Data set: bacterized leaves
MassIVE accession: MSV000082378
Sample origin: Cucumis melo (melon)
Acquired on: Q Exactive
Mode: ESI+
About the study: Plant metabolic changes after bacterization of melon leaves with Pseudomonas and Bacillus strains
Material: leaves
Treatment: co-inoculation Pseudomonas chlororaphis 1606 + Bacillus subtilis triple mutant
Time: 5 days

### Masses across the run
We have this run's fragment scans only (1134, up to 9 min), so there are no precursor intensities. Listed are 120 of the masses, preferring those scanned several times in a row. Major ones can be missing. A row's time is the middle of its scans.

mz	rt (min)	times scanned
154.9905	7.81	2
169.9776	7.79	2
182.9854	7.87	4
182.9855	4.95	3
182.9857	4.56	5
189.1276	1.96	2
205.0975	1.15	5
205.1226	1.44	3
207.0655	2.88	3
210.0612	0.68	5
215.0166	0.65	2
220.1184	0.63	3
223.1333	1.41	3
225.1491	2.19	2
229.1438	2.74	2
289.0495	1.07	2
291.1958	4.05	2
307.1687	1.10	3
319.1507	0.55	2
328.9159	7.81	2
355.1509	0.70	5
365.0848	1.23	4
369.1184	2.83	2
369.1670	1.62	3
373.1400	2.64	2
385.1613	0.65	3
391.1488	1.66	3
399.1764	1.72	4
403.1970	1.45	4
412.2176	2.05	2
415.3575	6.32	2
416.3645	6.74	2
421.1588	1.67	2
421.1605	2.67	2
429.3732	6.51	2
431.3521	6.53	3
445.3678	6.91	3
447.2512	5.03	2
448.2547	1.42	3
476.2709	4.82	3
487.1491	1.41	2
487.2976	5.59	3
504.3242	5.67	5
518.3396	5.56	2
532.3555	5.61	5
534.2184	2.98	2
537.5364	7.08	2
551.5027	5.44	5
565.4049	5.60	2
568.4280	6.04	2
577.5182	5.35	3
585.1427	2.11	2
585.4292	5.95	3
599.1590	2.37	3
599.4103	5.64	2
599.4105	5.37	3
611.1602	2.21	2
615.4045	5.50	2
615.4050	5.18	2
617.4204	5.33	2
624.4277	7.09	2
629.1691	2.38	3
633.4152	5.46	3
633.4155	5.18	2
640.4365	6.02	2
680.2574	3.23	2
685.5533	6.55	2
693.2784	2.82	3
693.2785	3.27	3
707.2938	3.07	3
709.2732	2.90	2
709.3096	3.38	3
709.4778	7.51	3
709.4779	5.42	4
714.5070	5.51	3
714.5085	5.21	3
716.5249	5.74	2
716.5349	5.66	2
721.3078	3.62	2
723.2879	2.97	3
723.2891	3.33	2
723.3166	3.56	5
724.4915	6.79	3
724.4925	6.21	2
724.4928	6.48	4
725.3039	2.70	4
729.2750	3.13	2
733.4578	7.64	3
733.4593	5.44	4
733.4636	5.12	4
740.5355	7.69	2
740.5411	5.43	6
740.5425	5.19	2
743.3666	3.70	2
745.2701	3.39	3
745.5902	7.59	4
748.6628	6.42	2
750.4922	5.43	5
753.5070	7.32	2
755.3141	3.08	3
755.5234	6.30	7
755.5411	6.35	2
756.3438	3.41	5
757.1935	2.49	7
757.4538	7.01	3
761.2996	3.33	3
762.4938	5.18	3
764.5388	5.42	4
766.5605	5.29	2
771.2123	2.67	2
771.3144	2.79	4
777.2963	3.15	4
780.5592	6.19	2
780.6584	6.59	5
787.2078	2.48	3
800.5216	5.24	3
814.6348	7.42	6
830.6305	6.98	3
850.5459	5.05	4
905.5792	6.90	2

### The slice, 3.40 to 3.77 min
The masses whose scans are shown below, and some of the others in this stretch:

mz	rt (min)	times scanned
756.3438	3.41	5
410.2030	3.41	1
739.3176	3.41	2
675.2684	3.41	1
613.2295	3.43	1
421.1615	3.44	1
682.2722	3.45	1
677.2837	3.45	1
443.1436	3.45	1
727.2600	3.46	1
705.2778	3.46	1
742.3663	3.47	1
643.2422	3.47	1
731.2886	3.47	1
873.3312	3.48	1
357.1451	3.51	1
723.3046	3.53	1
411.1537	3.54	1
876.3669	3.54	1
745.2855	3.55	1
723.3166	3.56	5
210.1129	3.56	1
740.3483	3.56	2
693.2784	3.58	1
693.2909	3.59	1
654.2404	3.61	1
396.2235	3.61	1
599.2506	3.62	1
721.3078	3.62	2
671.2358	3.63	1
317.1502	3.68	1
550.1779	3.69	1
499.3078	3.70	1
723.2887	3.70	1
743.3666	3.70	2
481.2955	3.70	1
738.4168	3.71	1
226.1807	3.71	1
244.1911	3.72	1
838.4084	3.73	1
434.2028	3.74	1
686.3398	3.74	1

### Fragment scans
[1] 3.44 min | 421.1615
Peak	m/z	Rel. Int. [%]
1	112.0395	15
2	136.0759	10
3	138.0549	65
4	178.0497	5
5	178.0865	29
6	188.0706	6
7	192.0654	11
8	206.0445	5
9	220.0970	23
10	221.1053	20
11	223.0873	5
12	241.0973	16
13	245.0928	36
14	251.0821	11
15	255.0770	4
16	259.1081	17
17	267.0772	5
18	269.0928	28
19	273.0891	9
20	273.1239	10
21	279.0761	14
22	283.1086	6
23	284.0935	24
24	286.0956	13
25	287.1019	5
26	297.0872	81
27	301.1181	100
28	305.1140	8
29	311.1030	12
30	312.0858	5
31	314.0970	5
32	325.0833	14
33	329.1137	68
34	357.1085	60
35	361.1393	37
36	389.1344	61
Likely metal adduct ion. Estimated probability 0.59.

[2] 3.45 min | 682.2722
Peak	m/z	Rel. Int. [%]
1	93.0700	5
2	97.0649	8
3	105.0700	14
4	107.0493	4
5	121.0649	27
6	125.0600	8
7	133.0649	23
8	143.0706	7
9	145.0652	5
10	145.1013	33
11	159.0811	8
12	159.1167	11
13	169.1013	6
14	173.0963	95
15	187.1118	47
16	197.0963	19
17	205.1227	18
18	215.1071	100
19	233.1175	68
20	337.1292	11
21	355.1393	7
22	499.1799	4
Ranked ion formulas (unconfirmed): C32H44NO15+ 0.75. If right, neutral C32H40O15, [M+NH4]+. If C32H44NO15+: peaks explained: 499.1799 C23H31O12+, 355.1393 C17H23O8+, 337.1292 C17H21O7+, 233.1175 C14H17O3+, 215.1071 C14H15O2+, 205.1227 C13H17O2+, 197.0963 C14H13O+, 187.1118 C13H15O+, 173.0963 C12H13O+, 169.1013 C13H13+, 159.1167 C12H15+, 159.0811 C11H11O+, 145.1013 C11H13+, 145.0652 C10H9O+, 143.0706 C7H11O3+, 133.0649 C9H9O+, 125.0600 C7H9O2+, 121.0649 C8H9O+, 107.0493 C7H7O+, 105.0700 C8H9+, 97.0649 C6H9O+, 93.0700 C7H9+. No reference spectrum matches.

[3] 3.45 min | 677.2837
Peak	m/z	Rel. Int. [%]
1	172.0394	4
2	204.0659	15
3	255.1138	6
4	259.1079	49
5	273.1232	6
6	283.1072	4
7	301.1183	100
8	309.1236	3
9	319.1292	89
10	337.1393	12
Best ion formula, uncertain: C35H41N4O10+. This scan alone may not settle the call. Estimated probability 0.72.
Peak assignments:
  m/z 337.1393 C16H21N2O6+
  m/z 319.1292 C16H19N2O5+
  m/z 301.1183 C16H17N2O4+
  m/z 283.1072 C16H15N2O3+
  m/z 273.1232 C15H17N2O3+
  m/z 259.1079 C14H15N2O3+
  m/z 255.1138 C15H15N2O2+
  m/z 204.0659 C11H10NO3+

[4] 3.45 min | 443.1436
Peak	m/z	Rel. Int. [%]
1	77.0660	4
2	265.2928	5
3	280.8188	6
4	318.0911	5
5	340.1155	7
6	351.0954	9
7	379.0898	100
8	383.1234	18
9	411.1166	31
Neutral losses: CH4O to 411.1166, C2H4O2 to 383.1234. Ranked ion formulas (unconfirmed): C20H24N2NaO8+ 0.17. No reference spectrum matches.

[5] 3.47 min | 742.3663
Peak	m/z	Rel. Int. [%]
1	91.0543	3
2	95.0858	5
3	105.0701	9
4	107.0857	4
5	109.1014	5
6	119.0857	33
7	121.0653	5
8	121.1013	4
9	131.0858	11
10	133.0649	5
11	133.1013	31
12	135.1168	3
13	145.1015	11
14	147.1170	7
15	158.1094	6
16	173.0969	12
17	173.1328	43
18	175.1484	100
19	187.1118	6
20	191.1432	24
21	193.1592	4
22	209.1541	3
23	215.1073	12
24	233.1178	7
Ranked ion formulas (unconfirmed): C36H56NO15+ 0.56. If right, neutral C36H52O15, [M+NH4]+. If C36H56NO15+: assigned ions: 233.1178 C14H17O3+, 215.1073 C14H15O2+, 193.1592 C13H21O+, 191.1432 C13H19O+, 187.1118 C13H15O+, 175.1484 C13H19+, 173.1328 C13H17+, 173.0969 C12H13O+, 147.1170 C11H15+, 145.1015 C11H13+, 133.1013 C10H13+, 133.0649 C9H9O+, 131.0858 C10H11+, 121.0653 C8H9O+, 119.0857 C9H11+, 109.1014 C8H13+, 105.0701 C8H9+, 95.0858 C7H11+. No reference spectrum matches.

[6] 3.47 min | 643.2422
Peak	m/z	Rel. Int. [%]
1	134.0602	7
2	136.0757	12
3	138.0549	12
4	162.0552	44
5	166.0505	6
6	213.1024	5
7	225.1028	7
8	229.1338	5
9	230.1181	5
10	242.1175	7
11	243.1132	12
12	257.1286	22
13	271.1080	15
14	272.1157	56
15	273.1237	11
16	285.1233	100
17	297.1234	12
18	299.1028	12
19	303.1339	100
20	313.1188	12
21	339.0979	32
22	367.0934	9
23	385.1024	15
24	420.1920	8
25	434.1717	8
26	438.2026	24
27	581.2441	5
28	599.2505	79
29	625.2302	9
Small ions: 138.0549 C7H8NO2+, 136.0757 C8H10NO+. Ranked ion formulas (unconfirmed): C34H35N4O9+ 0.11. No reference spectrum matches.

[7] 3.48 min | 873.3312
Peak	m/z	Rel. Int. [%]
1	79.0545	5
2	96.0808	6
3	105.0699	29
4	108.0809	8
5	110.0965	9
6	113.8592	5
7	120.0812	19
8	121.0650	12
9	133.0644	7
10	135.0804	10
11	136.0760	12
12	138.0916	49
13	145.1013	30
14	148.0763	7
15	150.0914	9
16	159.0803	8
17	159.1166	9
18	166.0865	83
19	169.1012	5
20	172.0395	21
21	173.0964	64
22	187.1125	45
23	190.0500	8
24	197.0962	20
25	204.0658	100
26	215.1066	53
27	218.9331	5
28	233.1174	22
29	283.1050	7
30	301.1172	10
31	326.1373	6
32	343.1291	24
Small ions: 169.1012 C13H13+, 166.0865 C9H12NO2+, 159.1166 C12H15+, 150.0914 C9H12NO+, 145.1013 C11H13+, 138.0916 C8H12NO+, 136.0760 C8H10NO+, 135.0804 C9H11O+, 121.0650 C8H9O+, 120.0812 C8H10N+, 110.0965 C7H12N+, 108.0809 C7H10N+, 105.0699 C8H9+, 96.0808 C6H10N+. Formula: undetermined. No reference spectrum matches.

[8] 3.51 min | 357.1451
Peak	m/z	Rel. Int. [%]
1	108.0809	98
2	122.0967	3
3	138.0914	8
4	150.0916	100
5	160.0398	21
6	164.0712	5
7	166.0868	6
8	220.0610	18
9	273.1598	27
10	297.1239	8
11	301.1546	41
Best ion formula, uncertain: C19H21N2O5+. Estimated probability 0.51.
Peak assignments:
  m/z 301.1546 C17H21N2O3+ loss of C2O2
  m/z 297.1239 C17H17N2O3+ loss of C2H4O2
  m/z 273.1598 C16H21N2O2+ loss of C3O3
  m/z 220.0610 C11H10NO4+ loss of C8H11NO
  m/z 166.0868 C9H12NO2+ loss of C10H9NO3
  m/z 164.0712 C9H10NO2+ loss of C10H11NO3
  m/z 160.0398 C9H6NO2+ loss of C10H15NO3
  m/z 150.0916 C9H12NO+
  m/z 138.0914 C8H12NO+
  m/z 108.0809 C7H10N+

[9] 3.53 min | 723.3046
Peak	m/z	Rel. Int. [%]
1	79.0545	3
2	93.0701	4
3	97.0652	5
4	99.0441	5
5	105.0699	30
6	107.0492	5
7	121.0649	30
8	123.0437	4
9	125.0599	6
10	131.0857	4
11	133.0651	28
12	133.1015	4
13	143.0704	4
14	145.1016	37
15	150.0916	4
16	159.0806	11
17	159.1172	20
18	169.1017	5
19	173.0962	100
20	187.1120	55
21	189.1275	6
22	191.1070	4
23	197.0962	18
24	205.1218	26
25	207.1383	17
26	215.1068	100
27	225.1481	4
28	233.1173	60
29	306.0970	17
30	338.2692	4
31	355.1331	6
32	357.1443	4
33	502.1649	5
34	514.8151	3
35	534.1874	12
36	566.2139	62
Small ions: 159.1172 C12H15+, 145.1016 C11H13+, 125.0599 C7H9O2+, 121.0649 C8H9O+, 105.0699 C8H9+. Formula: undetermined. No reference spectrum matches.

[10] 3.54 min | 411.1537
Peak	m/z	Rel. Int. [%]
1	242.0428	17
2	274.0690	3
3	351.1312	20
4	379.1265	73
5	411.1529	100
Likely metal adduct ion. Estimated probability 0.59.

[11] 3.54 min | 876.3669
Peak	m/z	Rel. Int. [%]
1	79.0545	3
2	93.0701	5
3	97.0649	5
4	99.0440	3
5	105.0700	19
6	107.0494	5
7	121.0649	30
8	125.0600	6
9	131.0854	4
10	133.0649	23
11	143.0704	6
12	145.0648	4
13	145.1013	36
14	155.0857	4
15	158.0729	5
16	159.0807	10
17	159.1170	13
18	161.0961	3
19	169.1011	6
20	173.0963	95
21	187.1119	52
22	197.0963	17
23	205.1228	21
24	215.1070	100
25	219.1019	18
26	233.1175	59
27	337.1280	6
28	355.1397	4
Small ions: 169.1011 C13H13+, 159.1170 C12H15+, 145.1013 C11H13+, 143.0704 C7H11O3+, 125.0600 C7H9O2+, 121.0649 C8H9O+, 107.0494 C7H7O+, 105.0700 C8H9+, 93.0701 C7H9+. Formula: undetermined. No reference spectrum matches.

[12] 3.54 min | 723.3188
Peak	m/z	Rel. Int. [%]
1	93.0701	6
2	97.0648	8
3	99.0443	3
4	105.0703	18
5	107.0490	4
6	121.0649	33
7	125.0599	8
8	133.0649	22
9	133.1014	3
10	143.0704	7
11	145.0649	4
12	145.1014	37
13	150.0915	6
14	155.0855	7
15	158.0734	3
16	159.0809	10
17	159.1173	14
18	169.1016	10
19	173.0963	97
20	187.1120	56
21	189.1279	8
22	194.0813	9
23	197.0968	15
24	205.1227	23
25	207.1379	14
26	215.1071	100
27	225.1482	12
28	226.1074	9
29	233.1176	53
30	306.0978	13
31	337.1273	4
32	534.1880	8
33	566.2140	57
Small ions: 169.1016 C13H13+, 159.1173 C12H15+, 155.0855 C12H11+, 150.0915 C9H12NO+, 145.1014 C11H13+, 143.0704 C7H11O3+, 125.0599 C7H9O2+, 121.0649 C8H9O+, 105.0703 C8H9+, 97.0648 C6H9O+, 93.0701 C7H9+. Formula: undetermined. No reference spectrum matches.

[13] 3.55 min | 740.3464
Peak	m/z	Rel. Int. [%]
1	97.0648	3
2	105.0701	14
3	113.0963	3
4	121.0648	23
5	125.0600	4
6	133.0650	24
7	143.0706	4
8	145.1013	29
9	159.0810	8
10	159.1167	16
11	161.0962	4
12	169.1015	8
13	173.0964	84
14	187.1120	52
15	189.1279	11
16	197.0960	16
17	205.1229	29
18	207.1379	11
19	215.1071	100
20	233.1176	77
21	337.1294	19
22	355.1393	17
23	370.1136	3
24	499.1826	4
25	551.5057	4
Best ion formula, uncertain: C36H54NO15+. Estimated probability 0.64.
Peak assignments:
  m/z 499.1826 C23H31O12+
  m/z 355.1393 C17H23O8+
  m/z 337.1294 C17H21O7+
  m/z 233.1176 C14H17O3+
  m/z 215.1071 C14H15O2+
  m/z 207.1379 C13H19O2+
  m/z 205.1229 C13H17O2+
  m/z 197.0960 C14H13O+
  m/z 189.1279 C13H17O+
  m/z 187.1120 C13H15O+
  m/z 173.0964 C12H13O+
  m/z 169.1015 C13H13+
  m/z 159.1167 C12H15+
  m/z 159.0810 C11H11O+
  m/z 145.1013 C11H13+
  m/z 143.0706 C7H11O3+
  m/z 133.0650 C9H9O+
  m/z 121.0648 C8H9O+
  m/z 105.0701 C8H9+

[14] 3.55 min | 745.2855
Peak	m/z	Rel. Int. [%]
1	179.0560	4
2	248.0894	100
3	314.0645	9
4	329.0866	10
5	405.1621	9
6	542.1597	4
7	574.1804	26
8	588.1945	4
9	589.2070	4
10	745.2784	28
Ranked ion formulas (unconfirmed): C40H42N4NaO9+ 0.08. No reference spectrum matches.

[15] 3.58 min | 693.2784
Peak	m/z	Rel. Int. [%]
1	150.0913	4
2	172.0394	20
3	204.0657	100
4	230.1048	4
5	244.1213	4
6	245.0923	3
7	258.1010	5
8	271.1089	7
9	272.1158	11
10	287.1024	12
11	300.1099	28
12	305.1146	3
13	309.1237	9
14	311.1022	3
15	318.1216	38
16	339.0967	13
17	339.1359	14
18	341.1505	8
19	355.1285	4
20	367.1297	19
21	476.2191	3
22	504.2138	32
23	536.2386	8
Best ion formula, uncertain: C35H41N4O11+. This ion alone may not settle the call. Estimated probability 0.60.
Peak assignments:
  m/z 536.2386 C29H34N3O7+ loss of C6H7NO4
  m/z 504.2138 C28H30N3O6+ loss of C7H11NO5
  m/z 367.1297 C20H19N2O5+
  m/z 341.1505 C19H21N2O4+
  m/z 339.1359 C22H17N3O+•
  m/z 339.0967 C18H15N2O5+
  m/z 318.1216 C16H18N2O5+•
  m/z 309.1237 C18H17N2O3+
  m/z 300.1099 C16H16N2O4+•
  m/z 287.1024 C15H15N2O4+
  m/z 272.1158 C15H16N2O3+•
  m/z 271.1089 C15H15N2O3+
  m/z 204.0657 C11H10NO3+
  m/z 172.0394 C10H6NO2+

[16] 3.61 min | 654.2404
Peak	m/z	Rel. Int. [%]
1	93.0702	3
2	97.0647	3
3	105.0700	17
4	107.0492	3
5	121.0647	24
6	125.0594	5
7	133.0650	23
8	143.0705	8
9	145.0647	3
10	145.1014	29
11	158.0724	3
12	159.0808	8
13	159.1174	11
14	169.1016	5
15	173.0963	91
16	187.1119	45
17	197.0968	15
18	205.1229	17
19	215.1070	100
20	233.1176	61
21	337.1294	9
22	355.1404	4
Ranked ion formulas (unconfirmed): C30H40NO15+ 0.85. If right, neutral C30H36O15, [M+NH4]+. If C30H40NO15+: fragments: 337.1294 C17H21O7+, 233.1176 C14H17O3+, 215.1070 C14H15O2+, 205.1229 C13H17O2+, 197.0968 C14H13O+, 187.1119 C13H15O+, 173.0963 C12H13O+, 169.1016 C13H13+, 159.1174 C12H15+, 159.0808 C11H11O+, 145.1014 C11H13+, 143.0705 C7H11O3+, 133.0650 C9H9O+, 125.0594 C7H9O2+, 121.0647 C8H9O+, 105.0700 C8H9+. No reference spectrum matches.

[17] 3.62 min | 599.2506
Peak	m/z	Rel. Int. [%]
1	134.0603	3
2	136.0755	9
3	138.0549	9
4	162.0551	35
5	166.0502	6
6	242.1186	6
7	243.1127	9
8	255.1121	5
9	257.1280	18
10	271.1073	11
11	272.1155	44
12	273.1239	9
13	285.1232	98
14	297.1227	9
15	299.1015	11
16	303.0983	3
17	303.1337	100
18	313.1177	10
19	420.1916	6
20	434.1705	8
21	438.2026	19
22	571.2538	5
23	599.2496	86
Likely formula C33H34N4O7 ([M+H]+, ion C33H35N4O7+). Estimated probability 0.86. Likely class: Tetrapyrroles and derivatives.
Peak assignments:
  m/z 599.2496 C33H35N4O7+ precursor
  m/z 571.2538 C32H35N4O6+ loss of CO
  m/z 438.2026 C24H28N3O5+ loss of C9H7NO2
  m/z 434.1705 C24H24N3O5+ loss of C9H11NO2
  m/z 420.1916 C24H26N3O4+ loss of C9H9NO3
  m/z 313.1177 C17H17N2O4+
  m/z 303.1337 C16H19N2O4+
  m/z 297.1227 C17H17N2O3+
  m/z 285.1232 C16H17N2O3+
  m/z 273.1239 C15H17N2O3+
  m/z 272.1155 C15H16N2O3+•
  m/z 271.1073 C15H15N2O3+
  m/z 257.1280 C15H17N2O2+
  m/z 255.1121 C15H15N2O2+
  m/z 243.1127 C14H15N2O2+
  m/z 242.1186 C15H16NO2+
  m/z 166.0502 C8H8NO3+
  m/z 162.0551 C9H8NO2+
  m/z 138.0549 C7H8NO2+
  m/z 136.0755 C8H10NO+
Candidates for C33H34N4O7 [M+H]+, with the chance of each:
  C=CC1=C(C)C(=Cc2[nH]c(C=C3N=C(C=C4NC(=O)C(C)=C4C4CO4)C(C)=C3CCC(=O)O)c(CCC(=O)O)c2C)NC1=O (in silico) 0.06
  C=CC1=C(C)C(=Cc2[nH]c(C(=O)c3[nH]c(C=C4NC(=O)C(C)=C4CCC(=O)O)c(CCC(=O)O)c3C)c(C)c2C=C)NC1=O 0.03
  C=CC1=C(C)C(=Cc2[nH]c(C(=O)c3[nH]c(C=C4NC(=O)C(C)=C4C=C)c(C)c3CCC(=O)O)c(CCC(=O)O)c2C)NC1=O 0.03
  none of these 0.88

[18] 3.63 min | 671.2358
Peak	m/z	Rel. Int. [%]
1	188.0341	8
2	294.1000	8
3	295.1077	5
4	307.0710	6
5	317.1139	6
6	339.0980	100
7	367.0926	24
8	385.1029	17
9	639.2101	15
Best ion formula, uncertain: C35H35N4O10+. Estimated probability 0.70.
Peak assignments:
  m/z 639.2101 C34H31N4O9+ loss of CH4O
  m/z 385.1029 C19H17N2O7+
  m/z 367.0926 C19H15N2O6+
  m/z 339.0980 C18H15N2O5+
  m/z 317.1139 C16H17N2O5+
  m/z 307.0710 C17H11N2O4+
  m/z 295.1077 C17H15N2O3+
  m/z 188.0341 C10H6NO3+

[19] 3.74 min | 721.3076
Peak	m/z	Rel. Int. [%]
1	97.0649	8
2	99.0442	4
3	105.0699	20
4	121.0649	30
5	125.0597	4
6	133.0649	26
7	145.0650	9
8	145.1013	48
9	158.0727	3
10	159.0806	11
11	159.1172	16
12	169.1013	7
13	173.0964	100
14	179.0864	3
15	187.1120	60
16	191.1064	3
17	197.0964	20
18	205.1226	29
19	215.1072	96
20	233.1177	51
Ranked ion formulas (unconfirmed): C36H49O15+ 0.85. If right, neutral C36H48O15, [M+H]+. If C36H49O15+: assigned ions: 233.1177 C14H17O3+, 215.1072 C14H15O2+, 205.1226 C13H17O2+, 197.0964 C14H13O+, 187.1120 C13H15O+, 173.0964 C12H13O+, 169.1013 C13H13+, 159.1172 C12H15+, 159.0806 C11H11O+, 145.1013 C11H13+, 145.0650 C10H9O+, 133.0649 C9H9O+, 121.0649 C8H9O+, 105.0699 C8H9+, 97.0649 C6H9O+. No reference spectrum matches.

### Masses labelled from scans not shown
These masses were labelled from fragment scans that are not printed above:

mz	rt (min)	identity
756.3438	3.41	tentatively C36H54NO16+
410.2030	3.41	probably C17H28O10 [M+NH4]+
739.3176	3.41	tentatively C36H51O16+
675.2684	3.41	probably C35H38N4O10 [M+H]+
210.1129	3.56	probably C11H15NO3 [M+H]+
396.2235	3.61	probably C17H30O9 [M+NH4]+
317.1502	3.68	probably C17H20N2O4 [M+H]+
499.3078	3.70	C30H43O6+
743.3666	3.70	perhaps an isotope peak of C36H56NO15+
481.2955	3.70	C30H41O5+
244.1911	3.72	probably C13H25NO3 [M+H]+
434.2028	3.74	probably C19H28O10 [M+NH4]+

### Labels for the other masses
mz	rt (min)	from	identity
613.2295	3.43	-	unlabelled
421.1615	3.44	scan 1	probably a metal adduct ion
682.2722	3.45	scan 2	unlabelled
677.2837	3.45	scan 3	tentatively C35H41N4O10+
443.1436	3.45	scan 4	unlabelled
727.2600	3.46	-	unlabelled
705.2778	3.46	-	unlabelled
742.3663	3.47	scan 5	unlabelled
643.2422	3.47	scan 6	unlabelled
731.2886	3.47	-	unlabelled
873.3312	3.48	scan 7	unlabelled
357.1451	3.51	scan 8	tentatively C19H21N2O5+
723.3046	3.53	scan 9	unlabelled
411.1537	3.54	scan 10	probably a metal adduct ion
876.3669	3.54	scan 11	unlabelled
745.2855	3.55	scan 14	unlabelled
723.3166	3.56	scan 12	unlabelled
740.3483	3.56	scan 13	tentatively C36H54NO15+
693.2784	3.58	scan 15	tentatively C35H41N4O11+
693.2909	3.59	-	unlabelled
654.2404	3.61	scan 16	unlabelled
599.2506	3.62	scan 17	probably C33H34N4O7 [M+H]+
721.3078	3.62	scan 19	unlabelled
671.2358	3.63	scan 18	tentatively C35H35N4O10+
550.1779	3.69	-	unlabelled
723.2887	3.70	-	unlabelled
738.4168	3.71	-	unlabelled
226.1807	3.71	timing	probably [M+H-H2O]+ of the molecule that gives 244.1911 (C13H25NO3)
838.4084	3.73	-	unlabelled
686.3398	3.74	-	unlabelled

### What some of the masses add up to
- At 3.72 min, 2 masses probably come from one molecule, C13H25NO3: 244.1911 [M+H]+ and 226.1807 [M+H-H2O]+.